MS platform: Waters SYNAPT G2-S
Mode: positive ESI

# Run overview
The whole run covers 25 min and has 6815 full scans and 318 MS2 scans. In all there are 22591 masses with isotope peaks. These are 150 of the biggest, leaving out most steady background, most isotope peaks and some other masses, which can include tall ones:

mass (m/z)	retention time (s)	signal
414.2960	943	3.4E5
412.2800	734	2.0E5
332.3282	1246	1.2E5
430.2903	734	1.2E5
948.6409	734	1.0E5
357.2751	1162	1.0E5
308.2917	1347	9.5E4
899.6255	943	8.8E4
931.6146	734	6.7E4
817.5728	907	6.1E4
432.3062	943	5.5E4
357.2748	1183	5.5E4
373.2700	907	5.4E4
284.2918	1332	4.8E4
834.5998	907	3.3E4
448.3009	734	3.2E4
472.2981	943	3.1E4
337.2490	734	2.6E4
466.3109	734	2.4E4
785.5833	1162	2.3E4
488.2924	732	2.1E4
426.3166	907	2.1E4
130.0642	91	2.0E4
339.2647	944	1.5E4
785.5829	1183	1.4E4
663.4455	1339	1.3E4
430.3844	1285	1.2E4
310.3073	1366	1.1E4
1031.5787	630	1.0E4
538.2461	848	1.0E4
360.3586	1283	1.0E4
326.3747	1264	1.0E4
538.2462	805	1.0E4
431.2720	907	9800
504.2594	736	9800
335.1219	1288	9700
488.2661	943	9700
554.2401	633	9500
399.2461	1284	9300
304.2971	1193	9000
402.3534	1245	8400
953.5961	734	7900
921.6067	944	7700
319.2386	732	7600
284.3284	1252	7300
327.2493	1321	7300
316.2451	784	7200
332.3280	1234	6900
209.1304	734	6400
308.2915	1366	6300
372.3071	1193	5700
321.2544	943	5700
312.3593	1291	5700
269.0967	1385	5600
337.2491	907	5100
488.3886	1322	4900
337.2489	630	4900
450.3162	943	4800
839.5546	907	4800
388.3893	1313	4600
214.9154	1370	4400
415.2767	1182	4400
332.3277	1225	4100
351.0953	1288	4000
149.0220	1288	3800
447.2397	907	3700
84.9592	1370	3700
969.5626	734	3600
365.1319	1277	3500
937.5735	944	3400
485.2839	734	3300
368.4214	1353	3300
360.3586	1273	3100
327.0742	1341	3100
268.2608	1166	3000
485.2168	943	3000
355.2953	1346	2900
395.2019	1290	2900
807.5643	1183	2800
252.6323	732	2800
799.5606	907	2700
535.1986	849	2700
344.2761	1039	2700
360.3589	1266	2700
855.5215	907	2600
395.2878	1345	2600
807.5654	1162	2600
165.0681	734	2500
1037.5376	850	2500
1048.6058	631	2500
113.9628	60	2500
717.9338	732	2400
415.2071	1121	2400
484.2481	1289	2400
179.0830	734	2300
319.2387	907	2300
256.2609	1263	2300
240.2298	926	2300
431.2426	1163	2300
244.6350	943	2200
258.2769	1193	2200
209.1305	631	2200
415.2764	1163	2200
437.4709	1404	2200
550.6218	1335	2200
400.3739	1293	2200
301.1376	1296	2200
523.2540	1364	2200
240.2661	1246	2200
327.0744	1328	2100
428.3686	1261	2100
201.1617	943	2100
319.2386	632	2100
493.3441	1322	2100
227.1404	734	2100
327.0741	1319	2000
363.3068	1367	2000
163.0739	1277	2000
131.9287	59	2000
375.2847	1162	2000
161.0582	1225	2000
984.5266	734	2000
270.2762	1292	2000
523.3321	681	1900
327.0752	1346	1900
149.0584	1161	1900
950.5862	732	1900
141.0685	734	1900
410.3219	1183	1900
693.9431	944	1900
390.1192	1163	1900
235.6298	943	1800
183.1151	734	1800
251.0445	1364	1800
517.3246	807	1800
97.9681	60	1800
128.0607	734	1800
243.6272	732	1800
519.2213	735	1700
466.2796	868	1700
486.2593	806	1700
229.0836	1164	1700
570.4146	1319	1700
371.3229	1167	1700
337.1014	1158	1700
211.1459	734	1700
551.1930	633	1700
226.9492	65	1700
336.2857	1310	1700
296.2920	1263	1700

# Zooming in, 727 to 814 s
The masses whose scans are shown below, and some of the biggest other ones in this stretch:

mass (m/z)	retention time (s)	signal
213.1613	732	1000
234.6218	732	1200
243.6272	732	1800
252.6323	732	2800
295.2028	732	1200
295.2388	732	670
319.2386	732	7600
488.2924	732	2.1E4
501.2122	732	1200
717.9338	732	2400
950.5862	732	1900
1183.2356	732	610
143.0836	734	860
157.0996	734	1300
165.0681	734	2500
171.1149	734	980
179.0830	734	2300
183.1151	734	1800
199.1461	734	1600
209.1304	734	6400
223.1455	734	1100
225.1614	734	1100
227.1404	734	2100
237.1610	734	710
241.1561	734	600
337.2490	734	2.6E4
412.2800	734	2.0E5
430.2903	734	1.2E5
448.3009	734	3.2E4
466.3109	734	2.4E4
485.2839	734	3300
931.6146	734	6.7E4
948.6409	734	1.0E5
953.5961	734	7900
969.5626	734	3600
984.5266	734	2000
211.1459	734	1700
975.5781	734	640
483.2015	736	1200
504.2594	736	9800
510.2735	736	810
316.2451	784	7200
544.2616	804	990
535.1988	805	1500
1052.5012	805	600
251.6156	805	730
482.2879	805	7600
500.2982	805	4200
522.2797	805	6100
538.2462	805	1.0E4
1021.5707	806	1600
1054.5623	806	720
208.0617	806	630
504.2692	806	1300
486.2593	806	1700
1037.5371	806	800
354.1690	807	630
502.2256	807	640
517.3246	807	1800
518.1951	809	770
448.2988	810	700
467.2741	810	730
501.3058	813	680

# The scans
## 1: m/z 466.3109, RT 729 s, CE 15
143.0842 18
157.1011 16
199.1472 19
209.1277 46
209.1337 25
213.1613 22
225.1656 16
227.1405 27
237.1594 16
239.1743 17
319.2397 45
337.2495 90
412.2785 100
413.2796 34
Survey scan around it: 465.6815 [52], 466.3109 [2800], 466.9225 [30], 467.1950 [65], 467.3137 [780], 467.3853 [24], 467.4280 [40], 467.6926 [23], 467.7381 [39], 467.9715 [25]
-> [M+H]+ of C26H43NO6, probably glycocholic acid, CC(CCC(=O)NCC(=O)O)C1CCC2C3C(O)CC4CC(O)CCC4(C)C3CC(O)C12C. (p = 0.85). Likely class: Steroids and steroid derivatives.
Annotated peaks: 143.0842 = C11H11+ | 157.1011 = C12H13+ | 199.1472 = C15H19+ | 209.1337 = C16H17+ | 213.1613 = C16H21+ | 227.1405 = C16H19O+ | 319.2397 = C24H31+ | 337.2495 = C24H33O+
Structure candidates for C26H43NO6 [M+H]+, most likely first: glycocholic acid, CC(CCC(=O)NCC(=O)O)C1CCC2C3C(O)CC4CC(O)CCC4(C)C3CC(O)C12C, p=0.85 | something else, p=0.15

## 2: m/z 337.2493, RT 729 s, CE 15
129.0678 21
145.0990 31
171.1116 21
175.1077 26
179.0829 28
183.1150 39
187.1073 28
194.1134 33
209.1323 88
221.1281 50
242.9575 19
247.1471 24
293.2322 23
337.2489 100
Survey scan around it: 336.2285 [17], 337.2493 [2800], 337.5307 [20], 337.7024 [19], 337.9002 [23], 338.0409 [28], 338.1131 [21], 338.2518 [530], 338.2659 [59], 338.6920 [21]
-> Comes out with scan 1, whose fragments include this mass, so it may be a piece broken off in the ion source. From this scan alone: Ion formula C24H33O+; adduct and structure open. Possibly formed in the source.

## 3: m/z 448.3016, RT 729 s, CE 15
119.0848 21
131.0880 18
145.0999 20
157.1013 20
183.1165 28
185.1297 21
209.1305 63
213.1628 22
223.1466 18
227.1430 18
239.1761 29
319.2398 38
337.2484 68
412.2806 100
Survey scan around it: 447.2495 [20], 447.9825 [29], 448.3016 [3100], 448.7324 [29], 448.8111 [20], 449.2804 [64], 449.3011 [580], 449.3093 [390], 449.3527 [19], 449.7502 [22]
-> Ion formula C26H42NO5+; adduct and structure open. (p = 1.00). Likely class: Steroids and steroid derivatives.
Annotated peaks: 119.0848 = C9H11+ | 145.0999 = C11H13+ | 157.1013 = C12H13+ | 183.1165 = C14H15+ | 185.1297 = C14H17+ | 209.1305 = C16H17+ | 213.1628 = C16H21+ | 223.1466 = C17H19+ | 227.1430 = C16H19O+ | 239.1761 = C18H23+ | 319.2398 = C24H31+ | 337.2484 = C24H33O+ | 412.2806 = C26H38NO3+ loss of 2 H2O

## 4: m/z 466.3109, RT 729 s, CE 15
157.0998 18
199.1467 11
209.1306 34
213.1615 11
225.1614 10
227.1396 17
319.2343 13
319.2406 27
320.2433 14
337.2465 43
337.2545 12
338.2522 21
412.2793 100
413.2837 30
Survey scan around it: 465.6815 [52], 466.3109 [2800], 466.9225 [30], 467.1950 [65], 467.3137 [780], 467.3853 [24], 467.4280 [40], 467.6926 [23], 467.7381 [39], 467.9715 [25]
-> [M+H]+ of C26H43NO6, probably glycocholic acid, CC(CCC(=O)NCC(=O)O)C1CCC2C3C(O)CC4CC(O)CCC4(C)C3CC(O)C12C. (p = 0.85). Likely class: Steroids and steroid derivatives.
Annotated peaks: 157.0998 = C12H13+ | 199.1467 = C15H19+ | 209.1306 = C16H17+ | 213.1615 = C16H21+ | 225.1614 = C17H21+ | 227.1396 = C16H19O+ | 319.2406 = C24H31+ | 338.2522 = C16H36NO6+
Structure candidates for C26H43NO6 [M+H]+, most likely first: glycocholic acid, CC(CCC(=O)NCC(=O)O)C1CCC2C3C(O)CC4CC(O)CCC4(C)C3CC(O)C12C, p=0.85 | something else, p=0.15

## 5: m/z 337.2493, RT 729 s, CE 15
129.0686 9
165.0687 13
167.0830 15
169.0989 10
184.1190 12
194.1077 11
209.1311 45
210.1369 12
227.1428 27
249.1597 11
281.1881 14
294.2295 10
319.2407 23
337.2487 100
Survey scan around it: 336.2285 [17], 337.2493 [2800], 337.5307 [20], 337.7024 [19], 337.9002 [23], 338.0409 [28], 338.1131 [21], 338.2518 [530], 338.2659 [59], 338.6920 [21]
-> Comes out with scan 1, which has this ion among its fragments, so it may be a piece broken off in the ion source. From this scan alone: Ion formula C24H33O+; adduct and structure open. Possibly formed in the source. (p = 0.98).
Annotated peaks: 129.0686 = C10H9+ | 165.0687 = C13H9+ | 167.0830 = C13H11+ | 169.0989 = C13H13+ | 209.1311 = C16H17+ | 227.1428 = C16H19O+ | 281.1881 = C20H25O+ loss of C4H8 | 319.2407 = C24H31+ loss of H2O | 337.2487 = precursor

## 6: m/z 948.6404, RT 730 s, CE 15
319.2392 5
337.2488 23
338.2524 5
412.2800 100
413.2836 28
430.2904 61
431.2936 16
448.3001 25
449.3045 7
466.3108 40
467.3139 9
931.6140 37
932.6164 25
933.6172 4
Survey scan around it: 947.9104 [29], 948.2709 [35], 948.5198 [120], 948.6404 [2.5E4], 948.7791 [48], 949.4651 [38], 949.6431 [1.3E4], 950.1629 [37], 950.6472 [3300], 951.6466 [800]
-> Elutes with scan 1, and the two masses fit one molecule, C26H43NO6, as [M+H]+ there and [2M+NH4]+ here. [2M+NH4]+ of C26H43NO6, probably glycocholic acid, CC(CCC(=O)NCC(=O)O)C1CCC2C3C(O)CC4CC(O)CCC4(C)C3CC(O)C12C. (p = 0.76). Likely class: Steroids and steroid derivatives. This ion alone may not settle the call.
Annotated peaks: 931.6140 = C52H87N2O12+ loss of NH3 | 932.6164 = C51H86N3O12+ loss of CH4

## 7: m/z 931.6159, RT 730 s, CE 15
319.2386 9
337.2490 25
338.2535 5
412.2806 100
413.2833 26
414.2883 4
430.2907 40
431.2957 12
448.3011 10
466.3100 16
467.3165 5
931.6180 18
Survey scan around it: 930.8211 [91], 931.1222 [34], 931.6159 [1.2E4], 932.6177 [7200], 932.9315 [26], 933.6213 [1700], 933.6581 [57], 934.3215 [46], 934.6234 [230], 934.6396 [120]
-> Comes out with scan 1, and the two masses fit one molecule, C26H43NO6, as [M+H]+ there and [2M+H]+ here. The ion is then C52H87N2O12+.
Annotated peaks: 412.2806 = C26H38NO3+ | 931.6180 = precursor

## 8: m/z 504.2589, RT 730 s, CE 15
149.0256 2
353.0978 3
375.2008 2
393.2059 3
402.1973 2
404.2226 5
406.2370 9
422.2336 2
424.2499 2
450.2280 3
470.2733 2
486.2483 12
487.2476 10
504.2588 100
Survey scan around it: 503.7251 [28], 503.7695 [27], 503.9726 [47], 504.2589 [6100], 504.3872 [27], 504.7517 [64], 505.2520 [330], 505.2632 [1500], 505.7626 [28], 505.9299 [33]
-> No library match. Candidate ion formulas, none certain: C20H43NO11P+, score 0.21. Mass differences fit H2O to 486.2483, H2S to 470.2733, 3 H2O to 450.2280.

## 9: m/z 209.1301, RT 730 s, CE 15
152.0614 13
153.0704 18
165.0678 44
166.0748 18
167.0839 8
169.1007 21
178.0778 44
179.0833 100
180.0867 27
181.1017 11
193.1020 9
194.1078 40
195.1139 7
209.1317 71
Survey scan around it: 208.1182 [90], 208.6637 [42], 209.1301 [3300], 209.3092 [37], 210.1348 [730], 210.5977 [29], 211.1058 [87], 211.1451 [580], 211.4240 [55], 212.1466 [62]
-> Comes out with scan 4, which has this ion among its fragments, so it may be a piece formed before the scan. Going by this scan only: Ion formula C16H17+; adduct and structure open. Possibly formed in the source. (p = 0.98).
Annotated peaks: 153.0704 = C12H9+ loss of C4H8 | 165.0678 = C13H9+ loss of C3H8 | 167.0839 = C13H11+ loss of C3H6 | 169.1007 = C13H13+ loss of C3H4 | 179.0833 = C14H11+ loss of C2H6 | 181.1017 = C14H13+ loss of C2H4 | 193.1020 = C15H13+ loss of CH4 | 209.1317 = precursor

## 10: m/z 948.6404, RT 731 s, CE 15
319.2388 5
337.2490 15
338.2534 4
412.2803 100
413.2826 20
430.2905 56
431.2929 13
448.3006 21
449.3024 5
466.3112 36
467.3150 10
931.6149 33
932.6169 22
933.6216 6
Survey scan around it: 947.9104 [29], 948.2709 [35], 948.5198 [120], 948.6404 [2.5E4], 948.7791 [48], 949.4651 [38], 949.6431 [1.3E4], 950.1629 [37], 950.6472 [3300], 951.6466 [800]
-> Elutes with scan 1, and together they fit one molecule, C26H43NO6, as [M+H]+ there and [2M+NH4]+ here. [2M+NH4]+ of C26H43NO6, probably glycocholic acid, CC(CCC(=O)NCC(=O)O)C1CCC2C3C(O)CC4CC(O)CCC4(C)C3CC(O)C12C. (p = 0.72). Likely class: Steroids and steroid derivatives. This ion alone may not settle the call.
Annotated peaks: 931.6149 = C52H87N2O12+ loss of NH3 | 932.6169 = C51H86N3O12+ loss of CH4

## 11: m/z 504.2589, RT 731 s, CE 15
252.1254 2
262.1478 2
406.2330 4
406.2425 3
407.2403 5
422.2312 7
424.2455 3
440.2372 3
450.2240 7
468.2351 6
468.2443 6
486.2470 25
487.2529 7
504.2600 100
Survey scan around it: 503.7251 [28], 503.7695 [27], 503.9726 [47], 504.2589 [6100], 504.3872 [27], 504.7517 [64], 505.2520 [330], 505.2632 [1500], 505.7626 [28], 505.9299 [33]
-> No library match. Candidate ion formulas, none certain: C24H42NO8S+, score 0.34. Mass differences fit H2O to 486.2470, 2 H2O to 468.2351, 3 H2O to 450.2240.

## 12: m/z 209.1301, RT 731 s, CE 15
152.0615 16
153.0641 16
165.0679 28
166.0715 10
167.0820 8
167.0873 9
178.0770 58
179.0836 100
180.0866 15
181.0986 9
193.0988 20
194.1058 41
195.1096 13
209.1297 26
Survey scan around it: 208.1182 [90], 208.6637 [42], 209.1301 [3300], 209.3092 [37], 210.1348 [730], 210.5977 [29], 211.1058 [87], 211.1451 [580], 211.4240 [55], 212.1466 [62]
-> Elutes with scan 4, which has this ion among its fragments, so it may be a piece formed before the scan. Without that clue: Ion formula C16H17+; adduct and structure open. Possibly formed in the source. (p = 0.96).
Annotated peaks: 165.0679 = C13H9+ loss of C3H8 | 179.0836 = C14H11+ loss of C2H6 | 181.0986 = C14H13+ loss of C2H4 | 193.0988 = C15H13+ loss of CH4 | 209.1297 = precursor

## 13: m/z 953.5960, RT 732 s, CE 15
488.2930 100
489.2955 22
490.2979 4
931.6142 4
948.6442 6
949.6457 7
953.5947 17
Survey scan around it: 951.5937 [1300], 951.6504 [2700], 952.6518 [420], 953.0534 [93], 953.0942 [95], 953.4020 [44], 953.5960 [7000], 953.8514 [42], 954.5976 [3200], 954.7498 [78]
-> Elutes with scan 1, and together they fit one molecule, C26H43NO6, as [M+H]+ there and [2M+Na]+ here. So this ion is probably C52H86N2NaO12+.

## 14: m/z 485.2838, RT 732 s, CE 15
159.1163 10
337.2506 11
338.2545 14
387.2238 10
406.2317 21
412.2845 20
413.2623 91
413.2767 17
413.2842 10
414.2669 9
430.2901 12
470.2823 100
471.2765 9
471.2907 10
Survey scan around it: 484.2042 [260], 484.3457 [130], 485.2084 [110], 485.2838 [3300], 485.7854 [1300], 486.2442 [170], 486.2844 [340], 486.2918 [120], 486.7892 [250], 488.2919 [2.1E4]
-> Likely multiply charged ion. This ion alone may not settle the call. (p = 0.90)

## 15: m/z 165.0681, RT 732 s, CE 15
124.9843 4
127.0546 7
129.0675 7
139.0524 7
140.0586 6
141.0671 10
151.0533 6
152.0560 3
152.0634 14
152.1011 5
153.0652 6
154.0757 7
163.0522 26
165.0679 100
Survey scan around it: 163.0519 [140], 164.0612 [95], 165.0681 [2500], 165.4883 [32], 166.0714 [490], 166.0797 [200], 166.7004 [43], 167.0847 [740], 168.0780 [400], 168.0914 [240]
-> Best ion formula, uncertain: C13H9+.

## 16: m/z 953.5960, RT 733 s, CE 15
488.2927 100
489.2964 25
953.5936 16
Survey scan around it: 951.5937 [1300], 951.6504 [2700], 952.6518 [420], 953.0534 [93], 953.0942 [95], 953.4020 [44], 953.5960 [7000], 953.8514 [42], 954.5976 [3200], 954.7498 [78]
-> Appears at about the same time as scan 1, and the two masses fit one molecule, C26H43NO6, as [M+H]+ there and [2M+Na]+ here. So this ion is probably C52H86N2NaO12+.

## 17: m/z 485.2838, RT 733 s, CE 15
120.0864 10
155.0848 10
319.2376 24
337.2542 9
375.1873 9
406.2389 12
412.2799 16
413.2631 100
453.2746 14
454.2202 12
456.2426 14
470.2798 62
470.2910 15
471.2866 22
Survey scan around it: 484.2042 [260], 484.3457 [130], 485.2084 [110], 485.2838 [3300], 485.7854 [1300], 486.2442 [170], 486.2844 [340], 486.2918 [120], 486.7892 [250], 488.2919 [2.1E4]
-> Likely multiply charged ion. This ion alone may not settle the call. (p = 0.90)

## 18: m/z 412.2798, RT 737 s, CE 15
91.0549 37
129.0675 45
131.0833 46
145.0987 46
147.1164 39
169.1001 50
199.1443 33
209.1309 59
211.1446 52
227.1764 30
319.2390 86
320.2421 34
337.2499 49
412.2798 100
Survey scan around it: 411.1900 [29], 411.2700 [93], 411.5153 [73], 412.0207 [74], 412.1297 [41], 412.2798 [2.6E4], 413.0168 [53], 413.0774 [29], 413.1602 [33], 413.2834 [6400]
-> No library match. Candidate ion formulas, none certain: C21H38N3O5+, score 0.26. Mass differences fit C2H5NO2 to 337.2499.

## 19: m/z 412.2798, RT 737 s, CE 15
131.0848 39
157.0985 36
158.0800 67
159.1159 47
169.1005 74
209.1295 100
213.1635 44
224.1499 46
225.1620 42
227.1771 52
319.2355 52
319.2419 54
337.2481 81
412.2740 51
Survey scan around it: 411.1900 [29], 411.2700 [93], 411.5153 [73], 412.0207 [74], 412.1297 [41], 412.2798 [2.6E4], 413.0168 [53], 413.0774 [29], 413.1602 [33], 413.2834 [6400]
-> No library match. Candidate ion formulas, none certain: C21H38N3O5+, score 0.29. Mass differences fit C2H5NO2 to 337.2481.

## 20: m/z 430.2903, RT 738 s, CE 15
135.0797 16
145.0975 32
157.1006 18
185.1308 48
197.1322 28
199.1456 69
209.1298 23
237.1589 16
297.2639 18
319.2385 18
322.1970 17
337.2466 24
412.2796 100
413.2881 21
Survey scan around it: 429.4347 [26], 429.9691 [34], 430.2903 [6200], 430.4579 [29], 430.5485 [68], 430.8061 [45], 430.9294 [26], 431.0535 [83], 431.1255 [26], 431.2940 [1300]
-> Elutes with scan 1, and the two masses fit one molecule, C26H43NO6, as [M+H]+ there and [M+H-2H2O]+ here. Going by this scan only: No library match. Candidate ion formulas, none certain: C21H40N3O6+, score 0.64. The first would be C21H39N3O6 as [M+H]+. Under C21H40N3O6+: fragments: 412.2796 C21H38N3O5+, 337.2466 C19H33N2O3+, 319.2385 C19H31N2O2+, 237.1589 C13H21N2O2+, 197.1322 C15H17+, 185.1308 C14H17+, 157.1006 C12H13+, 145.0975 C6H13N2O2+, 135.0797 C9H11O+. Mass differences fit H2O to 412.2796.

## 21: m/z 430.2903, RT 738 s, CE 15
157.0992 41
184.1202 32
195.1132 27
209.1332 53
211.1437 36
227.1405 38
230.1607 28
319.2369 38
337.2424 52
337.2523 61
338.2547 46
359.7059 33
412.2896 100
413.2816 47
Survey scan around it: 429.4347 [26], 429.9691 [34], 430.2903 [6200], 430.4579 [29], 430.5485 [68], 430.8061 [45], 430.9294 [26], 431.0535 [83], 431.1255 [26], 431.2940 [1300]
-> Appears at about the same time as scan 1, and together they fit one molecule, C26H43NO6, as [M+H]+ there and [M+H-2H2O]+ here. Without that clue: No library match. Formula: undetermined.

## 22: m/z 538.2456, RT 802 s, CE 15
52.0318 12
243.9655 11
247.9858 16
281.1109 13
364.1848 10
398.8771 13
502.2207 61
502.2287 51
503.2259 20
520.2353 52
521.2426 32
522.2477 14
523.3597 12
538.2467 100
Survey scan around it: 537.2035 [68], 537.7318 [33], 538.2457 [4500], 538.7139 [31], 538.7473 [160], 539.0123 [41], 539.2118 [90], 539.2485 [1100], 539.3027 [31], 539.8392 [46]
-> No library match. Candidate ion formulas, none certain: C27H40NO8S+, score 0.53. The first would be C27H39NO8S as [M+H]+. Under C27H40NO8S+: fragment formulas: 520.2353 C27H38NO7S+, 502.2287 C27H36NO6S+, 502.2207 C27H36NO6S+, 247.9858 C7H6NO7S+. Mass differences fit H2O to 520.2353, 2 H2O to 502.2207.

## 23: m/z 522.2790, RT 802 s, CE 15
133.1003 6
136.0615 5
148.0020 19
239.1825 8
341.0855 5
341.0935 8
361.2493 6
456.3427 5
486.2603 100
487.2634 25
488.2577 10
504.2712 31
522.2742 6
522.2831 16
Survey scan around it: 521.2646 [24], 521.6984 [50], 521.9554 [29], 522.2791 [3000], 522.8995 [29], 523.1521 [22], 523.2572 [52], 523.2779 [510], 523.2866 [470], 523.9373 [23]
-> Best ion formula, uncertain: C26H45NNaO6S+. This ion alone may not settle the call. (p = 0.76).
Annotated peaks: 133.1003 = C10H13+ | 136.0615 = C4H10NO4+ | 239.1825 = C15H27S+ | 504.2712 = C26H43NNaO5S+ loss of H2O | 522.2831 = precursor

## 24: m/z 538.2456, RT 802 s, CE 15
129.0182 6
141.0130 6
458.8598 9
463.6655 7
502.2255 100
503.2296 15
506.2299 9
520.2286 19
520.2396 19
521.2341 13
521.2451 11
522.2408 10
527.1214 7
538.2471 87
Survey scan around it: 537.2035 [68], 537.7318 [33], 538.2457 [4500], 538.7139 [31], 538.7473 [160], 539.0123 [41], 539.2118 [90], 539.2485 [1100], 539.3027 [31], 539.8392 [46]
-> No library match. Candidate ion formulas, none certain: C30H36NO8+, score 0.08. Mass differences fit 2 H2O to 502.2255.

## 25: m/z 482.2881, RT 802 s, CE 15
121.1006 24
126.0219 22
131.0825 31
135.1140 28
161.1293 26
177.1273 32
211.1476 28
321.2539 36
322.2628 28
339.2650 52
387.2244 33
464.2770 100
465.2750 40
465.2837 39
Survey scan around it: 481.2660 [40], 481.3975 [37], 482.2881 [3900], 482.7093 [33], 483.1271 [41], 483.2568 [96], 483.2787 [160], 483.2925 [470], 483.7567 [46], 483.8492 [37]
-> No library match. Formula: undetermined. Mass differences fit H2O to 464.2770.

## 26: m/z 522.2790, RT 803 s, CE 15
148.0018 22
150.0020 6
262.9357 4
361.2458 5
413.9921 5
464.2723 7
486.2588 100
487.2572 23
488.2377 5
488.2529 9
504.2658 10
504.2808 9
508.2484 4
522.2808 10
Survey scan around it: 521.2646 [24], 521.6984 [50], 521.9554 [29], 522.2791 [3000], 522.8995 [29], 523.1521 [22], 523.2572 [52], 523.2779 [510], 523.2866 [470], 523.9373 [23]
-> Tentatively Taurodeoxycholic acid, CC(CCC(=O)NCCS(=O)(=O)O)C1CCC2C3CCC4CC(O)CCC4(C)C3CC(O)C12C or a related isomer (C26H45NO6S, [M+Na]+). This ion alone may not settle the call. (p = 0.51)

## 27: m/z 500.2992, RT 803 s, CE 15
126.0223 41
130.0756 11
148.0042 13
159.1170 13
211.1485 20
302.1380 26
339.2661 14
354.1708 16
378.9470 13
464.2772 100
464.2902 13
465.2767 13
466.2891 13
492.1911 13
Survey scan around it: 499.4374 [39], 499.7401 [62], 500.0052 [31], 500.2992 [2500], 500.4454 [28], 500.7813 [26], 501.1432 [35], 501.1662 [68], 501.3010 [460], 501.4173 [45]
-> Elutes with scan 26, and the two masses fit one molecule, C26H45NO6S, as [M+Na]+ there and [M+H]+ here. Tentatively Taurodeoxycholic acid, CC(CCC(=O)NCCS(=O)(=O)O)C1CCC2C3CCC4CC(O)CCC4(C)C3CC(O)C12C or a related isomer (C26H45NO6S, [M+H]+). (p = 0.58). Likely class: Steroids and steroid derivatives.
Annotated peaks: 126.0223 = C2H8NO3S+ | 159.1170 = C12H15+ | 302.1380 = C14H24NO4S+ | 339.2661 = C24H35O+ | 354.1708 = C18H28NO4S+ | 464.2772 = C26H42NO4S+ loss of 2 H2O

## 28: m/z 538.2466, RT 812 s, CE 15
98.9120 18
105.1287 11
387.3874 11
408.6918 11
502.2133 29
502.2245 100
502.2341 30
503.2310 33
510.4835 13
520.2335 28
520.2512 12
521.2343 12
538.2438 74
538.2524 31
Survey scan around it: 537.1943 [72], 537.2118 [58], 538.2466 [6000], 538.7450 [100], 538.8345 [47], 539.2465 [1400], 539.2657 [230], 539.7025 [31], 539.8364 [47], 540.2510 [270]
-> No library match. Formula: undetermined. Mass differences fit H2O to 520.2335, 2 H2O to 502.2245.

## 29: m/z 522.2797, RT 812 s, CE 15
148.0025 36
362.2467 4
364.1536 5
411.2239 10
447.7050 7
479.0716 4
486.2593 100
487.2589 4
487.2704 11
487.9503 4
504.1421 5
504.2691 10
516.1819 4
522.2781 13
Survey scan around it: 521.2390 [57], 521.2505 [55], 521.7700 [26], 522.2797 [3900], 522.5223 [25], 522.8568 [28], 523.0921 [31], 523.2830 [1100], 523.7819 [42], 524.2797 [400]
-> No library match. Formula: undetermined. Mass differences fit H2O to 504.2691, 2 H2O to 486.2593.

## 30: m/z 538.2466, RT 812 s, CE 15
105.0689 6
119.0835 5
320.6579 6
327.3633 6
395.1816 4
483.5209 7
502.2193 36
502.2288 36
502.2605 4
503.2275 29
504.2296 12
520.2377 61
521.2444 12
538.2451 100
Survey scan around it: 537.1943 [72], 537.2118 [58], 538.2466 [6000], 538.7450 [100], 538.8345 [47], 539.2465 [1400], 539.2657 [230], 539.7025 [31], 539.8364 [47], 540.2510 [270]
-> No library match. Candidate ion formulas, none certain: C27H40NO8S+, score 0.27. Mass differences fit H2O to 520.2377, 2 H2O to 502.2288.

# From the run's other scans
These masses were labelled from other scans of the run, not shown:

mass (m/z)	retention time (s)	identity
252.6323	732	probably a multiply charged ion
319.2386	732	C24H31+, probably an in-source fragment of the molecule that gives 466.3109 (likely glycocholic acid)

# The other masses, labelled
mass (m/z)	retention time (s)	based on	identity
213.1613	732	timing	probably an in-source fragment of the molecule that gives 466.3109 (likely glycocholic acid)
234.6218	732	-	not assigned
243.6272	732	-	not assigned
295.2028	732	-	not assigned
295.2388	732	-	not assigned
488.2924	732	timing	probably [M+Na]+ of the molecule that gives 466.3109 (likely glycocholic acid)
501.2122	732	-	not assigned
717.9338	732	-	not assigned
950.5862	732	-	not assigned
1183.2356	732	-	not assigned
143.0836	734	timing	probably an in-source fragment of the molecule that gives 466.3109 (likely glycocholic acid)
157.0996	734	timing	probably an in-source fragment of the molecule that gives 466.3109 (likely glycocholic acid)
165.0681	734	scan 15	tentatively C13H9+
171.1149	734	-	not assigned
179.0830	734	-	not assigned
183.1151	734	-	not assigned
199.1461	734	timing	probably an in-source fragment of the molecule that gives 466.3109 (likely glycocholic acid)
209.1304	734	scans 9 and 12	probably C16H17+
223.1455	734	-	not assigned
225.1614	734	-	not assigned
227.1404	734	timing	probably an in-source fragment of the molecule that gives 466.3109 (likely glycocholic acid)
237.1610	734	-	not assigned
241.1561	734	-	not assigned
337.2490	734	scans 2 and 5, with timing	C24H33O+, probably an in-source fragment of the molecule that gives 466.3109 (likely glycocholic acid)
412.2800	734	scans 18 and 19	not assigned
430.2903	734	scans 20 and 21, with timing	probably [M+H-2H2O]+ of the molecule that gives 466.3109 (likely glycocholic acid)
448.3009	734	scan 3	C26H42NO5+
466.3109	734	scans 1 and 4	likely glycocholic acid, C26H43NO6 [M+H]+
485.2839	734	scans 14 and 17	probably a multiply charged ion
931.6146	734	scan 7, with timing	probably [2M+H]+ of the molecule that gives 466.3109 (likely glycocholic acid)
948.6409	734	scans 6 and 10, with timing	probably [2M+NH4]+ of the molecule that gives 466.3109 (likely glycocholic acid)
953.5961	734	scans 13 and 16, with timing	probably [2M+Na]+ of the molecule that gives 466.3109 (likely glycocholic acid)
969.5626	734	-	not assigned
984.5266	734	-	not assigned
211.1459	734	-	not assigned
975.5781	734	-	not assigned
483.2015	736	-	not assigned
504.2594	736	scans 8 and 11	not assigned
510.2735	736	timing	probably [M+2Na-H]+ of the molecule that gives 466.3109 (likely glycocholic acid)
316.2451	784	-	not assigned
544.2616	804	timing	probably [M+2Na-H]+ of the molecule that gives 522.2797 (tentatively Taurodeoxycholic acid or an isomer)
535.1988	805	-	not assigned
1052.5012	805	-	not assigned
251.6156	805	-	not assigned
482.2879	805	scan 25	not assigned
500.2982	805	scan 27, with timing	probably [M+H]+ of the molecule that gives 522.2797 (tentatively Taurodeoxycholic acid or an isomer)
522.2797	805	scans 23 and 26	tentatively Taurodeoxycholic acid or an isomer, C26H45NO6S [M+Na]+
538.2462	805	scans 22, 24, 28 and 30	not assigned
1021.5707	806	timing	probably [2M+Na]+ of the molecule that gives 522.2797 (tentatively Taurodeoxycholic acid or an isomer)
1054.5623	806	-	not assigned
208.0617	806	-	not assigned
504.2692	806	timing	probably an in-source fragment of the molecule that gives 522.2797 (tentatively Taurodeoxycholic acid or an isomer)
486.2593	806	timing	probably an in-source fragment of the molecule that gives 522.2797 (tentatively Taurodeoxycholic acid or an isomer)
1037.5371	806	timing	probably [2M+K]+ of the molecule that gives 522.2797 (tentatively Taurodeoxycholic acid or an isomer)
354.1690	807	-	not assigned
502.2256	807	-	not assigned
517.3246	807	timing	probably [M+NH4]+ of the molecule that gives 522.2797 (tentatively Taurodeoxycholic acid or an isomer)
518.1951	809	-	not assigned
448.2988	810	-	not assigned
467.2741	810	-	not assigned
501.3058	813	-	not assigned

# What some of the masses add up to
- At 734 s, 14 masses probably come from one molecule, likely glycocholic acid (C26H43NO6): 466.3109 [M+H]+, 488.2924 [M+Na]+, 430.2903 [M+H-2H2O]+, 510.2735 [M+2Na-H]+, 931.6146 [2M+H]+, 953.5961 [2M+Na]+, 948.6409 [2M+NH4]+, 143.0836 fragment, 157.0996 fragment, 199.1461 fragment, 213.1613 fragment, 227.1404 fragment, 319.2386 fragment and 337.2490 fragment.
- At 805 s, 8 masses probably come from one molecule, tentatively Taurodeoxycholic acid or an isomer (C26H45NO6S): 522.2797 [M+Na]+, 500.2982 [M+H]+, 517.3246 [M+NH4]+, 544.2616 [M+2Na-H]+, 1021.5707 [2M+Na]+, 1037.5371 [2M+K]+, 486.2593 fragment and 504.2692 fragment.